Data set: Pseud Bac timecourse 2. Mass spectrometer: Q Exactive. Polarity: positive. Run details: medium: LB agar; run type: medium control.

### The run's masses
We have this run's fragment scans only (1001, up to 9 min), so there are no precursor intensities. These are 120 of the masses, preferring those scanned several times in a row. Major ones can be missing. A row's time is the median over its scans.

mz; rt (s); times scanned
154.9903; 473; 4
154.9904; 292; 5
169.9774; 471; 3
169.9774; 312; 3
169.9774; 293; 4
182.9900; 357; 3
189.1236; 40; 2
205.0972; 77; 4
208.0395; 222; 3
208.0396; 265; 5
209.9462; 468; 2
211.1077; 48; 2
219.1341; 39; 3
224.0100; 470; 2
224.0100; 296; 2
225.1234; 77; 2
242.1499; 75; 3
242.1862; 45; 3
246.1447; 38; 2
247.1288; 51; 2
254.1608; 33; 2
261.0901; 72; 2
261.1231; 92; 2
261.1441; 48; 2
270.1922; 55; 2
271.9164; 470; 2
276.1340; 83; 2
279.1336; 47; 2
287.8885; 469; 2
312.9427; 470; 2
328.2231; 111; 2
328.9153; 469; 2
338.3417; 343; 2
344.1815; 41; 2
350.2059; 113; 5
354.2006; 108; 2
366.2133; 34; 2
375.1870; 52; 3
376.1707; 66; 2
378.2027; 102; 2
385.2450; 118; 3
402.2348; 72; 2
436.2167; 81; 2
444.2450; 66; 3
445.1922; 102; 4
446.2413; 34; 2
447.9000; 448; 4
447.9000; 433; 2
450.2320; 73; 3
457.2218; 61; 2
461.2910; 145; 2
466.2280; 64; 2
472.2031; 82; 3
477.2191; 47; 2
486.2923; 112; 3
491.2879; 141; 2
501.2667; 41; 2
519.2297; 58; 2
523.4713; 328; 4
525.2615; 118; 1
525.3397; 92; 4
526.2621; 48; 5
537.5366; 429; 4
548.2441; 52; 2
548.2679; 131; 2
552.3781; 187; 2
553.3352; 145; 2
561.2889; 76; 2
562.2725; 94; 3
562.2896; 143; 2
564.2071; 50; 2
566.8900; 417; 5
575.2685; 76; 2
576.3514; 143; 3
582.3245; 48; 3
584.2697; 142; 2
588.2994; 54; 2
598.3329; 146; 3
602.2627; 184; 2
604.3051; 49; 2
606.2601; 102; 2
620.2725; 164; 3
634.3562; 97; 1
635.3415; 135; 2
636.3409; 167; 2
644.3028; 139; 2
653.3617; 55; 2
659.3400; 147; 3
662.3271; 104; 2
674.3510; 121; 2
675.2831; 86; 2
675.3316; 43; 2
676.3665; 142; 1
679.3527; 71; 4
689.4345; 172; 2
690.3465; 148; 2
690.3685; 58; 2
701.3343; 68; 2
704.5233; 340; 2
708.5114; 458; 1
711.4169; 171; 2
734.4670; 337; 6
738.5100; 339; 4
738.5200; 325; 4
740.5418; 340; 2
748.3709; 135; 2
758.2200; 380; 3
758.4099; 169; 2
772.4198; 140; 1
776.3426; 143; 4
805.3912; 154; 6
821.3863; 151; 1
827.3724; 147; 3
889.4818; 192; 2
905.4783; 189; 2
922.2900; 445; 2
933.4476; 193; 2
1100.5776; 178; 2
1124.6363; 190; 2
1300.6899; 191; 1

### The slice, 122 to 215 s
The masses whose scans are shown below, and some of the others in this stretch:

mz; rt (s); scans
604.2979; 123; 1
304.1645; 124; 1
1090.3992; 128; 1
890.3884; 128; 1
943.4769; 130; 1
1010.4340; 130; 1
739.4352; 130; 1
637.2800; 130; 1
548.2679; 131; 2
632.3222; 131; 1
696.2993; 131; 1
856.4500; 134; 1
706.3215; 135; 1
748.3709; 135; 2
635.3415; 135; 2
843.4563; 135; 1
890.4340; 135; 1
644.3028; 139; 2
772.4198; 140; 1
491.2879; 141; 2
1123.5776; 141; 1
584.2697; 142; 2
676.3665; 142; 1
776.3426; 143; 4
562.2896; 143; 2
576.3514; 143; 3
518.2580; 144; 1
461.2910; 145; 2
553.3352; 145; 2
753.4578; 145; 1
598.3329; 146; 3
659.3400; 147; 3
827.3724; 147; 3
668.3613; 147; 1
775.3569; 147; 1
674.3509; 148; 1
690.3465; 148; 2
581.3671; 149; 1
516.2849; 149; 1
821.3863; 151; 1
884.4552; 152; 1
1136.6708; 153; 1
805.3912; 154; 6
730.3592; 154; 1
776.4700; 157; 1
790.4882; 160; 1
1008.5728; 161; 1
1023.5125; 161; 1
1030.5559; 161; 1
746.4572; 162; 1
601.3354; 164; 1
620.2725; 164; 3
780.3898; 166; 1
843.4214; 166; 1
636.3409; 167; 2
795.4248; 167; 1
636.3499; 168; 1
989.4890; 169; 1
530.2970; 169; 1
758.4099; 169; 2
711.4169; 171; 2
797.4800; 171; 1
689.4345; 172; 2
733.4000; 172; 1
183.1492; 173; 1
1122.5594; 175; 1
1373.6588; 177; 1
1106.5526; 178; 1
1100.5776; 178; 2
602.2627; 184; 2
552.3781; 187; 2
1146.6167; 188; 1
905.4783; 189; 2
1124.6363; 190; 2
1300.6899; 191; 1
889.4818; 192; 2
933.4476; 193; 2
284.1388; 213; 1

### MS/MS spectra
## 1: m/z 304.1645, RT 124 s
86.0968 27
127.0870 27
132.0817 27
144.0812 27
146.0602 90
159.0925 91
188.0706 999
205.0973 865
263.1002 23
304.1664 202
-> [M+H]+ of C16H21N3O3; a weak lead is Val-trp, CC(C)C(N)C(=O)NC(Cc1c[nH]c2ccccc12)C(=O)O or something close to it. (p = 0.63).
Assigned peaks:
- 304.1664 C16H22N3O3+ precursor
- 205.0973 C11H13N2O2+ loss of C5H9NO
- 188.0706 C11H10NO2+
- 159.0925 C10H11N2+
- 146.0602 C9H8NO+

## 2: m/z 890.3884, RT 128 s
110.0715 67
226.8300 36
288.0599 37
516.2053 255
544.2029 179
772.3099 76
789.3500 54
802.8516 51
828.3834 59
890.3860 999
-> C37H57N9NaO15+; most likely C37H57N9O15 as [M+Na]+. No structure assigned. Another ion of the same compound would help confirm this. (p = 0.76).
Assigned peaks:
- 890.3860 C37H57N9NaO15+ precursor
- 110.0715 C5H8N3+

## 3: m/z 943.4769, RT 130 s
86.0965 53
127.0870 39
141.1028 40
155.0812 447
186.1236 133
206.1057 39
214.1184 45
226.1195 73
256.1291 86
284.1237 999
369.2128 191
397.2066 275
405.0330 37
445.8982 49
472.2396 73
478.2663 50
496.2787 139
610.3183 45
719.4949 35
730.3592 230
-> Best ion formula, uncertain: C40H67N10O16+. A better scan would help confirm this. (p = 0.72).
Assigned peaks:
- 284.1237 C12H18N3O5+
- 226.1195 C10H16N3O3+
- 214.1184 C9H16N3O3+
- 186.1236 C8H16N3O2+
- 155.0812 C7H11N2O2+
- 141.1028 C7H13N2O+
- 86.0965 C5H12N+

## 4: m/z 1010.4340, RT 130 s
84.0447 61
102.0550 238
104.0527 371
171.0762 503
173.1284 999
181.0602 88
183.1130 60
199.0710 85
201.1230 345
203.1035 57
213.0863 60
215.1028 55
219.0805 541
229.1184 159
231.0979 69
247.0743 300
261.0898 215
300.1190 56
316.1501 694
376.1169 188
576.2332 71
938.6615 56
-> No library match. No confident formula. By mass alone: 171.0762 C7H11N2O3+, 102.0550 C4H8NO2+, 84.0447 C4H6NO+.

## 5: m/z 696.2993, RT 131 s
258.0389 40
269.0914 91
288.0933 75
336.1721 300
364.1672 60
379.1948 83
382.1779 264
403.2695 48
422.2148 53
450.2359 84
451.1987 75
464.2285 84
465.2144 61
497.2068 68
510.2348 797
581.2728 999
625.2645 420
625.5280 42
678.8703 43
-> C28H47N7NaO10S+; most likely C28H47N7O10S as [M+Na]+. No structure assigned. (p = 0.80) Class: Polypeptides.

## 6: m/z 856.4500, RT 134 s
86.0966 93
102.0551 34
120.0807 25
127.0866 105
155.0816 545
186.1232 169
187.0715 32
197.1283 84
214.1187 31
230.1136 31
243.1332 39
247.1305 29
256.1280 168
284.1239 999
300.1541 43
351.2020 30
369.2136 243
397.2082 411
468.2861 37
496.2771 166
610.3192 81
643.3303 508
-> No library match. No confident formula. By mass alone: 155.0816 C7H11N2O2+, 86.0966 C5H12N+.

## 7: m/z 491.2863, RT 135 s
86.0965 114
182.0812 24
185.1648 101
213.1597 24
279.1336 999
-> C25H39N4O6+; most likely C25H38N4O6 as [M+H]+. No structure assigned. (p = 1.00).
Assigned peaks:
- 279.1336 C14H19N2O4+
- 185.1648 C10H21N2O+
- 86.0965 C5H12N+
Possible structures for C25H38N4O6 [M+H]+ (probability):
- 0.05 CCC(C)C(NC(=O)C(N)C(C)C)C(=O)N1CCCC1C(=O)NC(Cc1ccc(O)cc1)C(=O)O (in silico)
- 0.03 CC(C)CC(N)C(=O)NC(C(=O)N1CCCC1C(=O)NC(Cc1ccc(O)cc1)C(=O)O)C(C)C (in silico)
- 0.03 CCC(C)C(N)C(=O)NC(C(=O)N1CCCC1C(=O)NC(Cc1ccc(O)cc1)C(=O)O)C(C)C (in silico)
- 0.03 CC(C)CC(NC(=O)C(N)C(C)C)C(=O)N1CCCC1C(=O)NC(Cc1ccc(O)cc1)C(=O)O (in silico)
- 0.86 none of these

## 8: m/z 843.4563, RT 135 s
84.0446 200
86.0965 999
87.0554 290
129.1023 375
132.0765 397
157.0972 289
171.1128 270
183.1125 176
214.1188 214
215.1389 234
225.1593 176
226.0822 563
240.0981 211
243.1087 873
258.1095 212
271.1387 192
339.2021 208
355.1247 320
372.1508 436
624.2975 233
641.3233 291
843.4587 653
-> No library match. No confident formula. By mass alone: 87.0554 C3H7N2O+, 86.0965 C5H12N+, 84.0446 C4H6NO+. Often a marker: 86.0965 (leucine or isoleucine immonium), 84.0446 (glutamate or glutamine fragment); isomers are possible.

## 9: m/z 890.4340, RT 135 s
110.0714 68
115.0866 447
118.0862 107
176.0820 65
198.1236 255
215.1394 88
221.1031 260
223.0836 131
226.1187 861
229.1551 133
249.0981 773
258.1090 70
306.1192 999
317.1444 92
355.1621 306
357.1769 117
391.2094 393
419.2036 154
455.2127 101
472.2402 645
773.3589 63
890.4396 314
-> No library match. No confident formula. By mass alone: 118.0862 C5H12NO2+, 115.0866 C5H11N2O+.

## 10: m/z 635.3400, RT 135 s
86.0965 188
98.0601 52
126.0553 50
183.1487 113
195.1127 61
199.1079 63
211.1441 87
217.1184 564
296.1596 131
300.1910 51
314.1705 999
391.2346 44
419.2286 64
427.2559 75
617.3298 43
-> C30H47N6O9+; most likely C30H46N6O9 as [M+H]+. No structure assigned. (p = 0.94).
Assigned peaks:
- 617.3298 C30H45N6O8+ loss of H2O
- 427.2559 C20H35N4O6+
- 314.1705 C14H24N3O5+
- 300.1910 C14H26N3O4+
- 296.1596 C14H22N3O4+
- 211.1441 C11H19N2O2+
- 199.1079 C9H15N2O3+
- 195.1127 C10H15N2O2+
- 183.1487 C10H19N2O+
- 126.0553 C6H8NO2+
- 98.0601 C5H8NO+
- 86.0965 C5H12N+
Possible structures for C30H46N6O9 [M+H]+ (probability):
- 0.13 CC(C)CC(NC(=O)C1CCCN1C(=O)C1CCC(=O)N1)C(=O)N1CCCC1C(=O)N1CCCC1C(=O)NC(C(=O)O)C(C)O (in silico)
- 0.03 CCC(C)C(NC(=O)C1CCCN1C(=O)C1CCC(=O)N1)C(=O)N1CCCC1C(=O)N1CCCC1C(=O)NC(C(=O)O)C(C)O (in silico)
- 0.84 none of these

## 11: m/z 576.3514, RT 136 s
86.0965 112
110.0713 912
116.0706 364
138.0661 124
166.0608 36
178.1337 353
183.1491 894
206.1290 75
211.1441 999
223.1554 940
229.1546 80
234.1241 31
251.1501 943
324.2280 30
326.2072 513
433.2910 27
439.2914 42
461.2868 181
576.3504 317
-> C28H46N7O6+; most likely C28H45N7O6 as [M+H]+. No structure assigned. (p = 1.00).
Assigned peaks:
- 576.3504 C28H46N7O6+ precursor
- 461.2868 C23H37N6O4+
- 439.2914 C22H39N4O5+
- 229.1546 C11H21N2O3+
- 223.1554 C11H19N4O+
- 211.1441 C11H19N2O2+
- 206.1290 C11H16N3O+
- 183.1491 C10H19N2O+
- 178.1337 C10H16N3+
- 138.0661 C6H8N3O+
- 116.0706 C5H10NO2+
- 110.0713 C5H8N3+
- 86.0965 C5H12N+

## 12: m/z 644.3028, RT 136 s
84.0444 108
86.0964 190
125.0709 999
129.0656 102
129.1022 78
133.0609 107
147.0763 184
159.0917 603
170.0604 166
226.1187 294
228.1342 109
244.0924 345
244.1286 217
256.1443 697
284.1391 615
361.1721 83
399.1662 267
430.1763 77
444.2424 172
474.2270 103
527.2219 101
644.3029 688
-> C30H42N7O9+; most likely C30H41N7O9 as [M+H]+. No structure assigned. (p = 0.98).
Assigned peaks:
- 644.3029 C30H42N7O9+ precursor
- 527.2219 C25H31N6O7+
- 444.2424 C14H34N7O9+
- 361.1721 C14H25N4O7+
- 284.1391 C16H18N3O2+
- 256.1443 C15H18N3O+
- 244.1286 C10H18N3O4+
- 244.0924 C9H14N3O5+
- 228.1342 C10H18N3O3+
- 226.1187 C10H16N3O3+
- 170.0604 C11H8NO+
- 159.0917 C10H11N2+
- 147.0763 C5H11N2O3+
- 133.0609 C4H9N2O3+
- 129.1022 C6H13N2O+
- 129.0656 C5H9N2O2+
- 125.0709 C6H9N2O+
- 86.0964 C5H12N+
- 84.0444 C4H6NO+
Possible structures for C30H41N7O9 [M+H]+ (probability):
- 0.22 CC(C)C(NC(=O)C(CCC(N)=O)NC(=O)C(CC(=O)O)NC(=O)C(Cc1c[nH]c2ccccc12)NC(=O)C1CCCN1)C(=O)O (in silico)
- 0.78 none of these

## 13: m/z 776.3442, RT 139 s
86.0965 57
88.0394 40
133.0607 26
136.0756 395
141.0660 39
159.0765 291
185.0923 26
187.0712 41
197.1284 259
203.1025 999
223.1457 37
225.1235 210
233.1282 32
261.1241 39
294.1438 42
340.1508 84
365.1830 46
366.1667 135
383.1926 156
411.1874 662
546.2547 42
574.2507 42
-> C35H50N7O13+; most likely C35H49N7O13 as [M+H]+. No structure assigned. (p = 0.92). Class: Polypeptides.
Assigned peaks:
- 365.1830 C17H25N4O5+
- 294.1438 C14H20N3O4+
- 225.1235 C11H17N2O3+
- 203.1025 C8H15N2O4+
- 197.1284 C10H17N2O2+
- 187.0712 C7H11N2O4+
- 159.0765 C6H11N2O3+
- 136.0756 C8H10NO+
- 88.0394 C3H6NO2+
- 86.0965 C5H12N+
Possible structures for C35H49N7O13 [M+H]+ (probability):
- 0.10 CC(C)CC(NC(=O)C1CCC(=O)N1)C(=O)NC(CC(=O)O)C(=O)NC(C)C(=O)NC(Cc1ccc(O)cc1)C(=O)N1CCCC1C(=O)NC(CO)C(=O)O (in silico)
- 0.90 none of these

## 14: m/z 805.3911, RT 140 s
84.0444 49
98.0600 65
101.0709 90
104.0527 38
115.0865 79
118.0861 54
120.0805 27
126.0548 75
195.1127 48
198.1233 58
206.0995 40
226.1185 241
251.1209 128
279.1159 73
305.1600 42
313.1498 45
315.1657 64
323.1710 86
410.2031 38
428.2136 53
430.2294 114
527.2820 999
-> C37H57N8O10S+; most likely C37H56N8O10S as [M+H]+. No structure assigned. (p = 0.93).
Assigned peaks:
- 226.1185 C10H16N3O3+
- 198.1233 C9H16N3O2+
- 126.0548 C6H8NO2+
- 118.0861 C5H12NO2+
- 115.0865 C5H11N2O+
- 101.0709 C4H9N2O+
- 98.0600 C5H8NO+
- 84.0444 C4H6NO+
Possible structures for C37H56N8O10S [M+H]+ (probability):
- 0.19 CSCCC(N)C(=O)NC(Cc1ccccc1)C(=O)N1CCCC1C(=O)N1CCCC1C(=O)NC(CCC(N)=O)C(=O)NC(CO)C(=O)NC(C(=O)O)C(C)C (in silico)
- 0.81 none of these

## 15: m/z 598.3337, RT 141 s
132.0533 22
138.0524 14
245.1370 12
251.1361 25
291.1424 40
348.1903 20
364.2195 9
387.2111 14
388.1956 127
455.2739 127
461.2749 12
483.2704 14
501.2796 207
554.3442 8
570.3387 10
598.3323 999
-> Elutes with scan 11, and the two masses fit one molecule, C28H45N7O6, as [M+H]+ there and [M+Na]+ here. So this ion is probably C28H45N7NaO6+.
Assigned peaks:
- 598.3323 C28H45N7NaO6+ precursor
- 570.3387 C27H45N7NaO5+ loss of CO
- 387.2111 C17H28N6NaO3+
- 132.0533 C5H7N3Na+

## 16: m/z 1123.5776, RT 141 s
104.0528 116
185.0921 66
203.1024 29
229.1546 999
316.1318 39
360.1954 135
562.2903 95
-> Best ion formula, uncertain: C48H87N10O16S2+. (p = 0.72).
Assigned peaks:
- 229.1546 C11H21N2O3+
- 104.0528 C4H10NS+

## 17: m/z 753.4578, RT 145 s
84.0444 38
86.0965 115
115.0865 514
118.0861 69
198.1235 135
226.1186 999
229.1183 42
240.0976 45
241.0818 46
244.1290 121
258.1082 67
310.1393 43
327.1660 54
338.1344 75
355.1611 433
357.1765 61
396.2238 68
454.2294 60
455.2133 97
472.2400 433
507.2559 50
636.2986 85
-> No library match. No confident formula. By mass alone: 118.0861 C5H12NO2+, 115.0865 C5H11N2O+, 86.0965 C5H12N+.

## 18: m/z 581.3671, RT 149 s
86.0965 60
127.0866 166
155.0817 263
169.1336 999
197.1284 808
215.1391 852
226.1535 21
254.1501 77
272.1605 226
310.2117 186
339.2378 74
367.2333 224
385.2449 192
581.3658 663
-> [M+H]+ of C28H48N6O7; a weak lead is CC(C)CC(NC(=O)C(NC(=O)C1CCCN1)C(C)C)C(=O)NCC(=O)N1CCCC1C(=O)NC(C(=O)O)C(C)C or something close to it. (p = 0.51).
Assigned peaks:
- 581.3658 C28H49N6O7+ precursor
- 385.2449 C18H33N4O5+
- 367.2333 C18H31N4O4+
- 310.2117 C16H28N3O3+
- 272.1605 C12H22N3O4+
- 254.1501 C12H20N3O3+
- 215.1391 C10H19N2O3+
- 197.1284 C10H17N2O2+
- 169.1336 C9H17N2O+
- 155.0817 C7H11N2O2+
- 127.0866 C6H11N2O+
- 86.0965 C5H12N+
Possible structures for C28H48N6O7 [M+H]+ (probability):
- 0.42 CC(C)CC(NC(=O)C(NC(=O)C1CCCN1)C(C)C)C(=O)NCC(=O)N1CCCC1C(=O)NC(C(=O)O)C(C)C
- 0.58 none of these

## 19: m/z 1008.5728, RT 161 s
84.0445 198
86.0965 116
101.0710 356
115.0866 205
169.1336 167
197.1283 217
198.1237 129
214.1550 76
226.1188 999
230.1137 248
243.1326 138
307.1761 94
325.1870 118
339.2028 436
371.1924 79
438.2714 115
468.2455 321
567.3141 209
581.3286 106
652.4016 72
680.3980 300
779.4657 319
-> [M+H]+ of C46H77N11O14; a weak lead is CCC(C)C(NC(=O)C(CCC(=O)O)NC(=O)C(CC(C)C)NC(=O)C(CCC(N)=O)NC(=O)C1CCCN1C(=O)C(N)C(C)C)C(=O)NC(C(=O)N1CCCC1C(=O)NC(CC(N)=O)C(=O)O)C(C)C or something close to it. (p = 0.52).
Assigned peaks:
- 226.1188 C10H16N3O3+
- 214.1550 C10H20N3O2+
- 198.1237 C9H16N3O2+
- 197.1283 C10H17N2O2+
- 169.1336 C9H17N2O+
- 115.0866 C5H11N2O+
- 101.0710 C4H9N2O+
- 86.0965 C5H12N+
- 84.0445 C4H6NO+
Possible structures for C46H77N11O14 [M+H]+ (probability):
- 0.24 CCC(C)C(NC(=O)C(CCC(=O)O)NC(=O)C(CC(C)C)NC(=O)C(CCC(N)=O)NC(=O)C1CCCN1C(=O)C(N)C(C)C)C(=O)NC(C(=O)N1CCCC1C(=O)NC(CC(N)=O)C(=O)O)C(C)C
- 0.76 none of these

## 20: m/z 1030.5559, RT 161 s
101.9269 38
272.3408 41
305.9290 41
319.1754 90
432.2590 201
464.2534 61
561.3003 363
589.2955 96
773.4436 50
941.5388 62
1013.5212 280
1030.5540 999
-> Comes out with scan 19, and the two masses fit one molecule, C46H77N11O14, as [M+H]+ there and [M+Na]+ here. So this ion is probably C46H77N11NaO14+.

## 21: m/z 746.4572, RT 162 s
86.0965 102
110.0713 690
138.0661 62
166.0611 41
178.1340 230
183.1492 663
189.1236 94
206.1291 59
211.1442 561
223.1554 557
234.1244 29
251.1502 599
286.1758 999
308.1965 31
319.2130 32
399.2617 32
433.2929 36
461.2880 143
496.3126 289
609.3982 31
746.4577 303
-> Best ion formula, uncertain: C36H60N9O8+. (p = 0.58).
Assigned peaks:
- 746.4577 C36H60N9O8+ precursor
- 286.1758 C13H24N3O4+
- 223.1554 C11H19N4O+
- 211.1442 C11H19N2O2+
- 206.1291 C11H16N3O+
- 189.1236 C8H17N2O3+
- 183.1492 C10H19N2O+
- 178.1340 C10H16N3+
- 166.0611 C7H8N3O2+
- 138.0661 C6H8N3O+
- 110.0713 C5H8N3+
- 86.0965 C5H12N+

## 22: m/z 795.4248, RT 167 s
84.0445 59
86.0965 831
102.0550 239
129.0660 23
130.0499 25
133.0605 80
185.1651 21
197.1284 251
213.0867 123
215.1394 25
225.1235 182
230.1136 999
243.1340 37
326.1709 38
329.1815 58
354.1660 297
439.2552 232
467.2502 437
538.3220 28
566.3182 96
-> C36H59N8O12+; most likely C36H58N8O12 as [M+H]+. No structure assigned. (p = 0.87).
Assigned peaks:
- 225.1235 C11H17N2O3+
- 213.0867 C9H13N2O4+
- 197.1284 C10H17N2O2+
- 133.0605 C4H9N2O3+
- 102.0550 C4H8NO2+
- 86.0965 C5H12N+
- 84.0445 C4H6NO+

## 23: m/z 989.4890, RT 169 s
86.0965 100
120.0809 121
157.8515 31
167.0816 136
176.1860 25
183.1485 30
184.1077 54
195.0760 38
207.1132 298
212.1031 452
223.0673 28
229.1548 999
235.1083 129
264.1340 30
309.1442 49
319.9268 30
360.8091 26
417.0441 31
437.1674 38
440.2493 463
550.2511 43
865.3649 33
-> Best ion formula, uncertain: C45H69N10O15+. A better scan would help confirm this. (p = 0.73).
Assigned peaks:
- 235.1083 C12H15N2O3+
- 229.1548 C11H21N2O3+
- 212.1031 C9H14N3O3+
- 207.1132 C11H15N2O2+
- 184.1077 C8H14N3O2+
- 167.0816 C8H11N2O2+
- 120.0809 C8H10N+
- 86.0965 C5H12N+

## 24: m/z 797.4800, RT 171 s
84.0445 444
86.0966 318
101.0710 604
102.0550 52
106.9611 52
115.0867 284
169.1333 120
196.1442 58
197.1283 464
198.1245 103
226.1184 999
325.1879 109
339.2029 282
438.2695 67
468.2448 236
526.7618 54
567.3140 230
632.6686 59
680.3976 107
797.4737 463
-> Best ion formula, uncertain: C37H65N8O11+. (p = 0.61).
Assigned peaks:
- 797.4737 C37H65N8O11+ precursor
- 226.1184 C10H16N3O3+
- 198.1245 C9H16N3O2+
- 197.1283 C10H17N2O2+
- 196.1442 C10H18N3O+
- 169.1333 C9H17N2O+
- 115.0867 C5H11N2O+
- 102.0550 C4H8NO2+
- 101.0710 C4H9N2O+
- 86.0966 C5H12N+
- 84.0445 C4H6NO+

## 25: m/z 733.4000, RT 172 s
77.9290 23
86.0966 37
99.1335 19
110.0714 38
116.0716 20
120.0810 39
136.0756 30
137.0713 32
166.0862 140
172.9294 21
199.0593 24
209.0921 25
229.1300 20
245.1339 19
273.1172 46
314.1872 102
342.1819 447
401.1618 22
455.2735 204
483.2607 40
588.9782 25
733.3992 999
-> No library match. No confident formula. By mass alone: 137.0713 C7H9N2O+, 120.0810 C8H10N+, 86.0966 C5H12N+.

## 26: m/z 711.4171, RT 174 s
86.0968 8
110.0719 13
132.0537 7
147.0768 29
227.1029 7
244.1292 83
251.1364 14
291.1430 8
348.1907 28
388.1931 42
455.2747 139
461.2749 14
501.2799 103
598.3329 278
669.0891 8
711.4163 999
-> C34H56N8NaO7+; most likely C34H56N8O7 as [M+Na]+. No structure assigned. A better scan would help confirm this. (p = 0.80).
Assigned peaks:
- 711.4163 C34H56N8NaO7+ precursor
- 147.0768 C5H11N2O3+
- 110.0719 C5H8N3+
Possible structures for C34H56N8O7 [M+Na]+ (probability):
- 0.19 CC(C)CC(NC(=O)C1CCCN1C(=O)C(CC(C)C)NC(=O)C1CCCN1C(=O)C(CC(C)C)NC(=O)C(N)Cc1cnc[nH]1)C(=O)O
- 0.81 none of these

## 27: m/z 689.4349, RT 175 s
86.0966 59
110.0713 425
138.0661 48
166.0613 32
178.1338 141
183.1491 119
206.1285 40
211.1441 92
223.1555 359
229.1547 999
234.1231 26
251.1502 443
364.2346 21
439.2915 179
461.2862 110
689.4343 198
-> Comes out with scan 26, and together they fit one molecule, C34H56N8O7, as [M+Na]+ there and [M+H]+ here. [M+H]+ of C34H56N8O7; a weak lead is CC(C)CC(NC(=O)C1CCCN1C(=O)C(CC(C)C)NC(=O)C1CCCN1C(=O)C(CC(C)C)NC(=O)C(N)Cc1cnc[nH]1)C(=O)O or something close to it. (p = 0.51).
Assigned peaks:
- 689.4343 C34H57N8O7+ precursor
- 461.2862 C23H37N6O4+
- 229.1547 C11H21N2O3+
- 223.1555 C11H19N4O+
- 211.1441 C11H19N2O2+
- 206.1285 C11H16N3O+
- 183.1491 C10H19N2O+
- 178.1338 C10H16N3+
- 138.0661 C6H8N3O+
- 110.0713 C5H8N3+
- 86.0966 C5H12N+
Possible structures for C34H56N8O7 [M+H]+ (probability):
- 0.31 CC(C)CC(NC(=O)C1CCCN1C(=O)C(CC(C)C)NC(=O)C1CCCN1C(=O)C(CC(C)C)NC(=O)C(N)Cc1cnc[nH]1)C(=O)O
- 0.04 CC(C)CC(N)C(=O)NC(Cc1cnc[nH]1)C(=O)NC(CC(C)C)C(=O)N1CCCC1C(=O)NC(CC(C)C)C(=O)N1CCCC1C(=O)O
- 0.65 none of these

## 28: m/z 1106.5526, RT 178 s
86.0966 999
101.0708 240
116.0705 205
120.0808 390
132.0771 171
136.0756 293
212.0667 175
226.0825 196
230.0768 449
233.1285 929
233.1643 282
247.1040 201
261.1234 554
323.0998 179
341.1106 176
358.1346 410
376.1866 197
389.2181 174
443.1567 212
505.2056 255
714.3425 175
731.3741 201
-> Best ion formula, uncertain: C53H76N11O15+. (p = 0.56).
Assigned peaks:
- 261.1234 C14H17N2O3+
- 233.1643 C14H21N2O+
- 233.1285 C13H17N2O2+
- 230.0768 C8H12N3O5+
- 136.0756 C8H10NO+
- 132.0771 C4H10N3O2+
- 120.0808 C8H10N+
- 116.0705 C5H10NO2+
- 101.0708 C4H9N2O+
- 86.0966 C5H12N+

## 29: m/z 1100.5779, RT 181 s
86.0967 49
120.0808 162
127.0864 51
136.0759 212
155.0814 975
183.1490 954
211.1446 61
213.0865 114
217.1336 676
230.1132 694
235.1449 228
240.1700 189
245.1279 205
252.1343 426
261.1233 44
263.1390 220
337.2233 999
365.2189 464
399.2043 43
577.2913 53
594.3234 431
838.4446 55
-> [M+H]+ of C55H77N11O13; a weak lead is CCC(C)C(NC(=O)C1CCCN1C(=O)CNC(=O)C1CCCN1C(=O)C(Cc1ccccc1)NC(=O)C1CCCN1C(=O)C(Cc1ccc(O)cc1)NC(=O)C(N)C(C)C)C(=O)N1CCCC1C(=O)NC(CC(N)=O)C(=O)O or something close to it. (p = 0.51).
Assigned peaks:
- 263.1390 C14H19N2O3+
- 261.1233 C14H17N2O3+
- 252.1343 C12H18N3O3+
- 245.1279 C14H17N2O2+
- 240.1700 C12H22N3O2+
- 235.1449 C13H19N2O2+
- 230.1132 C9H16N3O4+
- 217.1336 C13H17N2O+
- 213.0865 C9H13N2O4+
- 211.1446 C11H19N2O2+
- 183.1490 C10H19N2O+
- 155.0814 C7H11N2O2+
- 136.0759 C8H10NO+
- 127.0864 C6H11N2O+
- 120.0808 C8H10N+
- 86.0967 C5H12N+
Possible structures for C55H77N11O13 [M+H]+ (probability):
- 0.20 CCC(C)C(NC(=O)C1CCCN1C(=O)CNC(=O)C1CCCN1C(=O)C(Cc1ccccc1)NC(=O)C1CCCN1C(=O)C(Cc1ccc(O)cc1)NC(=O)C(N)C(C)C)C(=O)N1CCCC1C(=O)NC(CC(N)=O)C(=O)O
- 0.80 none of these

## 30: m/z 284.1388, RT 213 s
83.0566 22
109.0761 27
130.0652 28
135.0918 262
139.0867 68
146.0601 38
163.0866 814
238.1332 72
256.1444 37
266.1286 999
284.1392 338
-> C16H18N3O2+; most likely C16H17N3O2 as [M+H]+. No structure assigned. (p = 0.73).
Assigned peaks:
- 284.1392 C16H18N3O2+ precursor
- 266.1286 C16H16N3O+ loss of H2O
- 238.1332 C15H16N3+ loss of CH2O2
- 163.0866 C9H11N2O+
- 139.0867 C7H11N2O+
- 135.0918 C8H11N2+

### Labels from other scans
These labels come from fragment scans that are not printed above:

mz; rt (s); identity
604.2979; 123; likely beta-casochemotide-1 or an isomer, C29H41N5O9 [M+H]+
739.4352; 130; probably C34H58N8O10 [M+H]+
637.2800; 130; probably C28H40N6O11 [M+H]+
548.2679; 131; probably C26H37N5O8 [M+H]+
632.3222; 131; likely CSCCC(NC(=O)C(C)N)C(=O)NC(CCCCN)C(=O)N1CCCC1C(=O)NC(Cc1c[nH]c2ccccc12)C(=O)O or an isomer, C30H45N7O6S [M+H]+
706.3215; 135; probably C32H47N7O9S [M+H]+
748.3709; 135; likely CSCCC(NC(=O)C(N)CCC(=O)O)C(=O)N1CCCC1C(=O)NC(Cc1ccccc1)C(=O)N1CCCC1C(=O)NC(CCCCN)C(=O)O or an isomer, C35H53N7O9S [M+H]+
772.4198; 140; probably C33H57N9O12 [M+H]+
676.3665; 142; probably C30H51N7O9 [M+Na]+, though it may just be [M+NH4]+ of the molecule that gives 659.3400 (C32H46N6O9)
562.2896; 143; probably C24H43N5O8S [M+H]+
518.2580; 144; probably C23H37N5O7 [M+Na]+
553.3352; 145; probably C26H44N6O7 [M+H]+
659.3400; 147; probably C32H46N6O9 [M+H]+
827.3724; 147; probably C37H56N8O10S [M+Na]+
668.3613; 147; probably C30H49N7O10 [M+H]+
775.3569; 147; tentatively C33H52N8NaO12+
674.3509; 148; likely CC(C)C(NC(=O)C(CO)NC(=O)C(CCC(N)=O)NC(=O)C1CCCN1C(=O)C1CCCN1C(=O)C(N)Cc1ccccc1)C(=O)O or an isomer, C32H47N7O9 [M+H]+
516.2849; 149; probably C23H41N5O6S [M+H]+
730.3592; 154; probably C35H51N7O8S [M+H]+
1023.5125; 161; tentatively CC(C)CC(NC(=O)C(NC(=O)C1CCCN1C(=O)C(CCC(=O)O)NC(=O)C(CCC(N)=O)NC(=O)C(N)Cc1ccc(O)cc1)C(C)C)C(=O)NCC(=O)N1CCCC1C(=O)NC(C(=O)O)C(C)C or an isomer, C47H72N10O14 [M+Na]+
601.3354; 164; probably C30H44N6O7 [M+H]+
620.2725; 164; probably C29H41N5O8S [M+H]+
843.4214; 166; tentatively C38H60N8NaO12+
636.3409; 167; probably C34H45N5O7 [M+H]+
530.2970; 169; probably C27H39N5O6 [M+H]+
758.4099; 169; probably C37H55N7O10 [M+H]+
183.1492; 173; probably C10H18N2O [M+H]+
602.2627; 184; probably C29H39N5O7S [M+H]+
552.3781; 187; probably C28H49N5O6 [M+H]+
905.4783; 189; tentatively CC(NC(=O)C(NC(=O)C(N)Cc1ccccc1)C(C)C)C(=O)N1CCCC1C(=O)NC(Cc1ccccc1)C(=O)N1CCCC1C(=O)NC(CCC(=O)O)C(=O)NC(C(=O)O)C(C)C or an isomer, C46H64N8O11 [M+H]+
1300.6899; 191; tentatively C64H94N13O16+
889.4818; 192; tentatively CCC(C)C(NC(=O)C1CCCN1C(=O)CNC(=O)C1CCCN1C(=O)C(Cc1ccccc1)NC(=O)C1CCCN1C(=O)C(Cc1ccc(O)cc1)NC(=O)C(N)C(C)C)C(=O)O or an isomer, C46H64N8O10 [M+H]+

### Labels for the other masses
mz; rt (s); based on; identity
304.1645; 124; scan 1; tentatively Val-trp or an isomer, C16H21N3O3 [M+H]+
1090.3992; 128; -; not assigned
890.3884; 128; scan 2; probably C37H57N9O15 [M+Na]+
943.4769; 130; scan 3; tentatively C40H67N10O16+
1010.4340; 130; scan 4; not assigned
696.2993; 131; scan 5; probably C28H47N7O10S [M+Na]+
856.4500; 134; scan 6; not assigned
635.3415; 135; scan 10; probably C30H46N6O9 [M+H]+
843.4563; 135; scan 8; not assigned
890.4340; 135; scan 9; not assigned
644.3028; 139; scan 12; probably C30H41N7O9 [M+H]+
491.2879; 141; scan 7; probably C25H38N4O6 [M+H]+
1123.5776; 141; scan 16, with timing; probably [2M+H]+ of the molecule that gives 562.2896 (C24H43N5O8S)
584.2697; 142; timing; probably [M+Na]+ of the molecule that gives 562.2896 (C24H43N5O8S)
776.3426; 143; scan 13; probably C35H49N7O13 [M+H]+
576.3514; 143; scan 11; probably C28H45N7O6 [M+H]+
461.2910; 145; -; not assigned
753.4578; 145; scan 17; not assigned
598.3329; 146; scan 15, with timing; probably [M+Na]+ of the molecule that gives 576.3514 (C28H45N7O6)
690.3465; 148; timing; probably [M+Na]+ of the molecule that gives 668.3613 (C30H49N7O10)
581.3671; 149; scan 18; tentatively CC(C)CC(NC(=O)C(NC(=O)C1CCCN1)C(C)C)C(=O)NCC(=O)N1CCCC1C(=O)NC(C(=O)O)C(C)C or an isomer, C28H48N6O7 [M+H]+
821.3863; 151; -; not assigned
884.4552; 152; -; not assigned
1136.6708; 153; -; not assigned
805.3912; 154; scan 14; probably C37H56N8O10S [M+H]+
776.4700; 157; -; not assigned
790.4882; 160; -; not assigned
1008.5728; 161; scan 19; tentatively CCC(C)C(NC(=O)C(CCC(=O)O)NC(=O)C(CC(C)C)NC(=O)C(CCC(N)=O)NC(=O)C1CCCN1C(=O)C(N)C(C)C)C(=O)NC(C(=O)N1CCCC1C(=O)NC(CC(N)=O)C(=O)O)C(C)C or an isomer, C46H77N11O14 [M+H]+
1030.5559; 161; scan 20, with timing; probably [M+Na]+ of the molecule that gives 1008.5728 (C46H77N11O14)
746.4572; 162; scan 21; tentatively C36H60N9O8+
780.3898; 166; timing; probably [M+Na]+ of the molecule that gives 758.4099 (C37H55N7O10)
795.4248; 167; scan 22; probably C36H58N8O12 [M+H]+
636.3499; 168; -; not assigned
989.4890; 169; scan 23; tentatively C45H69N10O15+
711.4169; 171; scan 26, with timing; probably [M+Na]+ of the molecule that gives 689.4345 (C34H56N8O7)
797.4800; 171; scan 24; tentatively C37H65N8O11+
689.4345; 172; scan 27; tentatively CC(C)CC(NC(=O)C1CCCN1C(=O)C(CC(C)C)NC(=O)C1CCCN1C(=O)C(CC(C)C)NC(=O)C(N)Cc1cnc[nH]1)C(=O)O or an isomer, C34H56N8O7 [M+H]+
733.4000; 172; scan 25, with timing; probably [M+2Na-H]+ of the molecule that gives 689.4345 (C34H56N8O7)
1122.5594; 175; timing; probably [M+Na]+ of the molecule that gives 1100.5776 (C55H77N11O13)
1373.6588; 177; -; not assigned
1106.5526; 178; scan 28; tentatively C53H76N11O15+
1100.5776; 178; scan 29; tentatively CCC(C)C(NC(=O)C1CCCN1C(=O)CNC(=O)C1CCCN1C(=O)C(Cc1ccccc1)NC(=O)C1CCCN1C(=O)C(Cc1ccc(O)cc1)NC(=O)C(N)C(C)C)C(=O)N1CCCC1C(=O)NC(CC(N)=O)C(=O)O or an isomer, C55H77N11O13 [M+H]+
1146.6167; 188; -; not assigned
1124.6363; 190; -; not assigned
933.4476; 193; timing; probably [M+2Na-H]+ of the molecule that gives 889.4818 (C46H64N8O10)
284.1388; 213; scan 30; probably C16H17N3O2 [M+H]+

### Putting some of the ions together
- At 143 s, 3 masses probably come from one molecule, C24H43N5O8S: 562.2896 [M+H]+, 584.2697 [M+Na]+ and 1123.5776 [2M+H]+.
- At 143 s, 2 masses probably come from one molecule, C28H45N7O6: 576.3514 [M+H]+ and 598.3329 [M+Na]+.
- At 147 s, 2 masses probably come from one molecule, C30H49N7O10: 668.3613 [M+H]+ and 690.3465 [M+Na]+.
- At 161 s, 2 masses probably come from one molecule, tentatively CCC(C)C(NC(=O)C(CCC(=O)O)NC(=O)C(CC(C)C)NC(=O)C(CCC(N)=O)NC(=O)C1CCCN1C(=O)C(N)C(C)C)C(=O)NC(C(=O)N1CCCC1C(=O)NC(CC(N)=O)C(=O)O)C(C)C or an isomer (C46H77N11O14): 1008.5728 [M+H]+ and 1030.5559 [M+Na]+.
- At 169 s, 2 masses probably come from one molecule, C37H55N7O10: 758.4099 [M+H]+ and 780.3898 [M+Na]+.
- At 172 s, 3 masses probably come from one molecule, tentatively CC(C)CC(NC(=O)C1CCCN1C(=O)C(CC(C)C)NC(=O)C1CCCN1C(=O)C(CC(C)C)NC(=O)C(N)Cc1cnc[nH]1)C(=O)O or an isomer (C34H56N8O7): 689.4345 [M+H]+, 711.4169 [M+Na]+ and 733.4000 [M+2Na-H]+.
- At 178 s, 2 masses probably come from one molecule, tentatively CCC(C)C(NC(=O)C1CCCN1C(=O)CNC(=O)C1CCCN1C(=O)C(Cc1ccccc1)NC(=O)C1CCCN1C(=O)C(Cc1ccc(O)cc1)NC(=O)C(N)C(C)C)C(=O)N1CCCC1C(=O)NC(CC(N)=O)C(=O)O or an isomer (C55H77N11O13): 1100.5776 [M+H]+ and 1122.5594 [M+Na]+.
- At 192 s, 2 masses probably come from one molecule, tentatively CCC(C)C(NC(=O)C1CCCN1C(=O)CNC(=O)C1CCCN1C(=O)C(Cc1ccccc1)NC(=O)C1CCCN1C(=O)C(Cc1ccc(O)cc1)NC(=O)C(N)C(C)C)C(=O)O or an isomer (C46H64N8O10): 889.4818 [M+H]+ and 933.4476 [M+2Na-H]+.